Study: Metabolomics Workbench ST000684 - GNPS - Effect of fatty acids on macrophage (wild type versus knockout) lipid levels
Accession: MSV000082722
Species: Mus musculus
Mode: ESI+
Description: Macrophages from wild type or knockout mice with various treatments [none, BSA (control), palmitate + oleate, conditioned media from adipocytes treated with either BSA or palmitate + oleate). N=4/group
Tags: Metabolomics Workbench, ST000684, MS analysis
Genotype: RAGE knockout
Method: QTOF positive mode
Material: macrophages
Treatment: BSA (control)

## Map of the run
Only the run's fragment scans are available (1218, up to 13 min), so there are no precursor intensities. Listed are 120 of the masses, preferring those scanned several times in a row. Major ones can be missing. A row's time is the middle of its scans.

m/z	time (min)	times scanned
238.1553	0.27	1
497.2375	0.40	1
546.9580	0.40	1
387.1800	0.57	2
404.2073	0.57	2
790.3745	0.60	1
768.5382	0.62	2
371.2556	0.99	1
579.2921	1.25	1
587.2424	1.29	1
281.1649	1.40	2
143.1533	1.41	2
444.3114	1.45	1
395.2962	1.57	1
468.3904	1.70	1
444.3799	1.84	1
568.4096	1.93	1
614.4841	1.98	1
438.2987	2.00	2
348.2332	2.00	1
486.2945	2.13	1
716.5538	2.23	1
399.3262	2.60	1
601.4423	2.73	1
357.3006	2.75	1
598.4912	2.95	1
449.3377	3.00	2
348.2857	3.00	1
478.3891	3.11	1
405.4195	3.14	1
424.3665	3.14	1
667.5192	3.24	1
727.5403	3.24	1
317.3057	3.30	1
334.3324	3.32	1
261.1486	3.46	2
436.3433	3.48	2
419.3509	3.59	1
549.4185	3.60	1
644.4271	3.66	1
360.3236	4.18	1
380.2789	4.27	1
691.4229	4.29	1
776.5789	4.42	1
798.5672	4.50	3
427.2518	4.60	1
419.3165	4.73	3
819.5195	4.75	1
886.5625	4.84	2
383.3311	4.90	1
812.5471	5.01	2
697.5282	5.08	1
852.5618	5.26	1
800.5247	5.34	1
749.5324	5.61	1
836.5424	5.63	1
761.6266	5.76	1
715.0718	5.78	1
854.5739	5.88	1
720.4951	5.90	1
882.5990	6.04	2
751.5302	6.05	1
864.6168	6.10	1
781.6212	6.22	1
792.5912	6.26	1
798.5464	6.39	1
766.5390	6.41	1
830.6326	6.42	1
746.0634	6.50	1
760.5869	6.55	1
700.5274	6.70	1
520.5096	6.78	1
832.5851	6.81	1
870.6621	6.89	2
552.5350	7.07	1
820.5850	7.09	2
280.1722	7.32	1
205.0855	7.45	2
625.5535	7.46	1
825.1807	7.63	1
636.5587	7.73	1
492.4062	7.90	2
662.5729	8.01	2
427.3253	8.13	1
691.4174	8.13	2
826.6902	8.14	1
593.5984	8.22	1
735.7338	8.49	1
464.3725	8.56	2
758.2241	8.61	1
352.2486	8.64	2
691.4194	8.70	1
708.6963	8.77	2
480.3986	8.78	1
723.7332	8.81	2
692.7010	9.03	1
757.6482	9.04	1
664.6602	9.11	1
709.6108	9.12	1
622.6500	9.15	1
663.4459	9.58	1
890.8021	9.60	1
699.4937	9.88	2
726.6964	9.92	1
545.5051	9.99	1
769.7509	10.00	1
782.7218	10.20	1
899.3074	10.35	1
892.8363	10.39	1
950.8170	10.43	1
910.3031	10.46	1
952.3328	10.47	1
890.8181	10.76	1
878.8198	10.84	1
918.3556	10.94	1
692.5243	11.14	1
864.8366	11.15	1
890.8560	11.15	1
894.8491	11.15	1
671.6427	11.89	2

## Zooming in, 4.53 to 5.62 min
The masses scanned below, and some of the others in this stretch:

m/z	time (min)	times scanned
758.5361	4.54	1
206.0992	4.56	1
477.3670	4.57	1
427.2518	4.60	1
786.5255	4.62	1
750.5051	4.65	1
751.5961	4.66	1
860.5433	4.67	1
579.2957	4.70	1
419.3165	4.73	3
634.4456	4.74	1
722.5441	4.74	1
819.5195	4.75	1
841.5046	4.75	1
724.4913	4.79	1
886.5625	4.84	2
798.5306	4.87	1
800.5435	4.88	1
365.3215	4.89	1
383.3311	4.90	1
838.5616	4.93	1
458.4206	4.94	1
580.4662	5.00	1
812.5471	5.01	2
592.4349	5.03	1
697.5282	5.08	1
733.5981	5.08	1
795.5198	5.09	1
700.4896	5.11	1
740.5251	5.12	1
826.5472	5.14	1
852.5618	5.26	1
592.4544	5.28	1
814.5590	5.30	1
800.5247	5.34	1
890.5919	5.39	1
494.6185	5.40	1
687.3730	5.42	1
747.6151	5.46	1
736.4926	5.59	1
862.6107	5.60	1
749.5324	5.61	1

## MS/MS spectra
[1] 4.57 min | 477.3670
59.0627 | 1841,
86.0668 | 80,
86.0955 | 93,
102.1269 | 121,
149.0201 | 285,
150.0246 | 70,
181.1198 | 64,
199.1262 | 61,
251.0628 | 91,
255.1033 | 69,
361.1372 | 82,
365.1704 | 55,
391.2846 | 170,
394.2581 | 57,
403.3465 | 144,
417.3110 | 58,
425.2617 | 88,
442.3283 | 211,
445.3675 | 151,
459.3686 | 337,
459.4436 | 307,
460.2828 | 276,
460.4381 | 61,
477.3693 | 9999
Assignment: Precursor loses H2O + NH3 to 442.3283. Low-mass fragments fit 102.1269 C6H16N+, 86.0955 C5H12N+. No confident formula. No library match.

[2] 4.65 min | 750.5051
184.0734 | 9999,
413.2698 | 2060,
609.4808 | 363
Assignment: Fragments: 413.2698 C26H37O4+, 184.0734 C5H15NO4P+. Probably PC 34:6, C42H72NO8P, as [M+H]+. Confidence 0.82.

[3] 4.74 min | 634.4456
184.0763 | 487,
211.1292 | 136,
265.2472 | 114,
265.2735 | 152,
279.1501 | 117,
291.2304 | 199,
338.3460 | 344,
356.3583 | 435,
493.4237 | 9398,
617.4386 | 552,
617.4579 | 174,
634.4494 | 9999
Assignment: Precursor loses C2H8NO4P to 493.4237. Assigned product ions: 493.4237 C31H57O4+, 184.0763 C12H10NO+. Ion formula probably C33H65NO8P+. Confidence 0.81. Likely class: Glycerophospholipids.

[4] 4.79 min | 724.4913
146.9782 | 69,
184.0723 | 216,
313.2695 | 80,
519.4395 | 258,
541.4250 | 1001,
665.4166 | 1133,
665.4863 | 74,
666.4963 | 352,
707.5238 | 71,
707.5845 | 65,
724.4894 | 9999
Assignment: Fragment formulas: 665.4863 C37H71NaO6P+, 665.4166 C35H63NaO8P+. C38H72NNaO8P+; most likely C38H72NO8P as [M+Na]+. No structure assigned. Confidence 0.97. Likely class: Glycerophospholipids.

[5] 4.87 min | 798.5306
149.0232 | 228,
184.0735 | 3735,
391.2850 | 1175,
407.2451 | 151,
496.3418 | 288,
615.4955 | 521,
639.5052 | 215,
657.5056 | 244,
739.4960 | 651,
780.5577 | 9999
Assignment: Ion formula probably C41H78NNaO10P+. This ion alone may not settle the call.

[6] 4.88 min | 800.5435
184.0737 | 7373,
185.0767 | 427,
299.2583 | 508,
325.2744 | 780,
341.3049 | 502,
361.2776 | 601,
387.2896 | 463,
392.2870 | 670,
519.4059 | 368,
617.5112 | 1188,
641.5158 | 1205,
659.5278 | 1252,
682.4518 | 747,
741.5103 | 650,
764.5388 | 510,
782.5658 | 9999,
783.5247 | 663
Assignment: Fragment formulas: 659.5278 C41H71O6+, 617.5112 C39H69O5+, 184.0737 C5H15NO4P+. Ion formula probably C43H79NO10P+. Confidence 0.77.

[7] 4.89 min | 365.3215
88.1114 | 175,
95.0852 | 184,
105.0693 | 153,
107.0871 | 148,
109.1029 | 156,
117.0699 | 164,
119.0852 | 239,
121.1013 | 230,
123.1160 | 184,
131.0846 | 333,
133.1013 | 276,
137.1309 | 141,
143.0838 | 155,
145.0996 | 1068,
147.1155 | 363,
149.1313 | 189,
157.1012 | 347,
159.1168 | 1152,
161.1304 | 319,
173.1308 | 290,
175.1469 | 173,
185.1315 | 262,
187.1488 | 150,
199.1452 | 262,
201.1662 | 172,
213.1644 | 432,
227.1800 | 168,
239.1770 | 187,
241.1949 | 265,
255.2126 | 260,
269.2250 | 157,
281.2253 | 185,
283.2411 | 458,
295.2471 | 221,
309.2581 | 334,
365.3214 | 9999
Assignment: Peaks explained: 283.2411 C21H31+, 213.1644 C16H21+, 159.1168 C12H15+, 157.1012 C12H13+. The ion is C27H41+. Confidence 0.99. Likely class: Steroids and steroid derivatives.
Chance of each structure for C27H44O2 [M+H-2H2O]+:
- 0.09 CC(C)=CCCC(C)C1CCC2C3C(O)C=C4CC(O)CCC4(C)C3CCC12C
- 0.04 cholesta-5,7-dien-3beta,25-diol, CC(CCCC(C)(C)O)C1CCC2C3=CC=C4CC(O)CCC4(C)C3CCC21C
- 0.87 none of these

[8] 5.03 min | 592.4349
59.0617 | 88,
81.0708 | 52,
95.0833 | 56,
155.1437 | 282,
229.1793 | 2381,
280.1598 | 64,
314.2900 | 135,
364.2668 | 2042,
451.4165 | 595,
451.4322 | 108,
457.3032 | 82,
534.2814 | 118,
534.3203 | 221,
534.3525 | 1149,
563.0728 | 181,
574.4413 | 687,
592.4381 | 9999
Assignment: Fragment formulas: 534.3525 C27H53NO7P+, 451.4165 C29H55O3+, 229.1793 C13H25O3+, 155.1437 C10H19O+. Lipid PE O-26:1 (C31H62NO7P, [M+H]+); chains and positions are not fixed. Confidence 0.93.

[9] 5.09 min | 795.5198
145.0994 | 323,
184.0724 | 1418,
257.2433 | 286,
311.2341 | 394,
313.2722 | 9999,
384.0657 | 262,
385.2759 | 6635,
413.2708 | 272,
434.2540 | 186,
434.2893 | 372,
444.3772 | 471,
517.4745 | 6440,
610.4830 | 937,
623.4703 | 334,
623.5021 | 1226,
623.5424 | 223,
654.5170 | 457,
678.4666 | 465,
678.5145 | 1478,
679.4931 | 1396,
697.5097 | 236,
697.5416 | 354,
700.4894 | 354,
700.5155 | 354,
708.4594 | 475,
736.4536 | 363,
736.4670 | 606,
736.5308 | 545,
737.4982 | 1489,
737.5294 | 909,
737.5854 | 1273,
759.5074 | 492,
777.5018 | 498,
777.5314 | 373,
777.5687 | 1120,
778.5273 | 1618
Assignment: Ion formula probably C44H76O10P+.

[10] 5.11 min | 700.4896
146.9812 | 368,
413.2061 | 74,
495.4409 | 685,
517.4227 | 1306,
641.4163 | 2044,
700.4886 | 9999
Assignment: Fragment formulas: 641.4163 C33H63NaO8P+, 413.2061 C19H35NaO6P+, 146.9812 C2H5NaO4P+. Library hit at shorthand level: PC 28:0 | C36H72NO8P | [M+Na]+. Only the total of carbons and double bonds is known. Class: phosphatidylcholine.

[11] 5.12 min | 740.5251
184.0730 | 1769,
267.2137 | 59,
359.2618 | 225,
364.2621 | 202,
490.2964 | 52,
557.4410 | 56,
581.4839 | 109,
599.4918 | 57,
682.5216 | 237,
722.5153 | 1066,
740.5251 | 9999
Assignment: Assigned ions: 722.5153 C41H73NO7P+, 184.0730 C5H15NO4P+. Ion formula probably C41H75NO8P+. Confidence 0.81. Likely class: Glycerophospholipids.

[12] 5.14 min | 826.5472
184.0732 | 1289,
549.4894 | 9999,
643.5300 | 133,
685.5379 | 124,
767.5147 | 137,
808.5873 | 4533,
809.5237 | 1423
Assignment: Fragments are those of a phosphatidylinositol. Mass fits PI 32:1, C41H77O13P, as [M+NH4]+. Only the total of carbons and double bonds is known.

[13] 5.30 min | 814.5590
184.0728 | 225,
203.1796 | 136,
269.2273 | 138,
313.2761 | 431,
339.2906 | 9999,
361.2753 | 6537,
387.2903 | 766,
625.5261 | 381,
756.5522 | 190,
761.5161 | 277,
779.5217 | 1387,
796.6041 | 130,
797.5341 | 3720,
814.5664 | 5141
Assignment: Assigned product ions: 387.2903 C25H39O3+, 361.2753 C23H37O3+, 339.2906 C21H39O3+, 203.1796 C15H23+, 184.0728 C5H15NO4P+. [M+NH4]+ of C44H77O10P. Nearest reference: BMP 18:1_20:4; the fit is partial. Compound class: bis(monoacylglycero)phosphate (or its isomer PG).

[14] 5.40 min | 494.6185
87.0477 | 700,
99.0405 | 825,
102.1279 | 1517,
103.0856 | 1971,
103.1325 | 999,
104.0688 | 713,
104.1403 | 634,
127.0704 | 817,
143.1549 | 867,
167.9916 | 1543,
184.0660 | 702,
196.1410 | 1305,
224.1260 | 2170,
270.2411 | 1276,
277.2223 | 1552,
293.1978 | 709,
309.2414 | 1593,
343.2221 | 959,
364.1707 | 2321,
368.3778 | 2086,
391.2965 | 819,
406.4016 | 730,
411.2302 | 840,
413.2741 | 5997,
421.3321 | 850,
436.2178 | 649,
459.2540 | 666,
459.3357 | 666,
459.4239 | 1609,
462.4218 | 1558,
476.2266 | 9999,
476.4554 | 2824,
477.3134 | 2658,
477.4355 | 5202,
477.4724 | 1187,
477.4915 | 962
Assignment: Low-mass fragments fit 143.1549 C8H19N2+, 103.0856 C4H11N2O+, 102.1279 C6H16N+. No confident formula. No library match.

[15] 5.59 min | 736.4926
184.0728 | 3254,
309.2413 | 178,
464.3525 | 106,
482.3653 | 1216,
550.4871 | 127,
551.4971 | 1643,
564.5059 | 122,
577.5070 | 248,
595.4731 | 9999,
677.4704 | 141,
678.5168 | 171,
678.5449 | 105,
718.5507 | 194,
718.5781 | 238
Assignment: The ion is C41H71NO8P+. Confidence 0.99. Likely class: Glycerophospholipids.

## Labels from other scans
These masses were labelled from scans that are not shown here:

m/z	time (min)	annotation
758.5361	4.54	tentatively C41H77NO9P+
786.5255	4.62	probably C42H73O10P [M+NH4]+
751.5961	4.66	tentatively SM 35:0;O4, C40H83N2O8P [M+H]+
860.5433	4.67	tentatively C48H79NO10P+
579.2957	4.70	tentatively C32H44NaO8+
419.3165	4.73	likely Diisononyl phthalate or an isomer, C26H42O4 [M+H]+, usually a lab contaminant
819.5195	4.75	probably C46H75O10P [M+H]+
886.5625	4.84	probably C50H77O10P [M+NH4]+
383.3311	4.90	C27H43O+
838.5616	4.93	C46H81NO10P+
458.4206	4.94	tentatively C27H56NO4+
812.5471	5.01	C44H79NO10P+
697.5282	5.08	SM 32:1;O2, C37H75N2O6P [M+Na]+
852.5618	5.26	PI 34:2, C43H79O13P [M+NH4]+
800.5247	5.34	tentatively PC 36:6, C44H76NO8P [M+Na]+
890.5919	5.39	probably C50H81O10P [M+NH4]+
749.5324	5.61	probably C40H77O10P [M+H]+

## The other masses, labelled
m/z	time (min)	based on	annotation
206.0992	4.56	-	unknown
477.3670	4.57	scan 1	unknown
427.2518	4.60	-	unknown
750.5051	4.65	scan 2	likely PC 34:6, C42H72NO8P [M+H]+
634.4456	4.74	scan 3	tentatively C33H65NO8P+
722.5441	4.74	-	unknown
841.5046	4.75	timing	probably [M+Na]+ of the molecule that gives 819.5195 (C46H75O10P)
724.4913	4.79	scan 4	probably C38H72NO8P [M+Na]+
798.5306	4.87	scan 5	tentatively C41H78NNaO10P+
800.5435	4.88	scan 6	tentatively C43H79NO10P+
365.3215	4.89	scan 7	C27H41+
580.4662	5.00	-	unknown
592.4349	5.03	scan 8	PE O-26:1, C31H62NO7P [M+H]+
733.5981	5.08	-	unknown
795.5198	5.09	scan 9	tentatively C44H76O10P+
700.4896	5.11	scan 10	putatively PC 28:0, C36H72NO8P [M+Na]+
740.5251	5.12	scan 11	tentatively C41H75NO8P+
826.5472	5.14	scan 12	PI 32:1, C41H77O13P [M+NH4]+
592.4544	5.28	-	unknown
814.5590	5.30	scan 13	tentatively BMP 18:1_20:4 or an isomer, C44H77O10P [M+NH4]+
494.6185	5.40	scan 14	unknown
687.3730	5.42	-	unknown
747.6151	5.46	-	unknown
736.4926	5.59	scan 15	C41H71NO8P+
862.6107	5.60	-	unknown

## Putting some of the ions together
- At 4.75 min, 2 masses probably come from one molecule, C46H75O10P: 819.5195 [M+H]+ and 841.5046 [M+Na]+.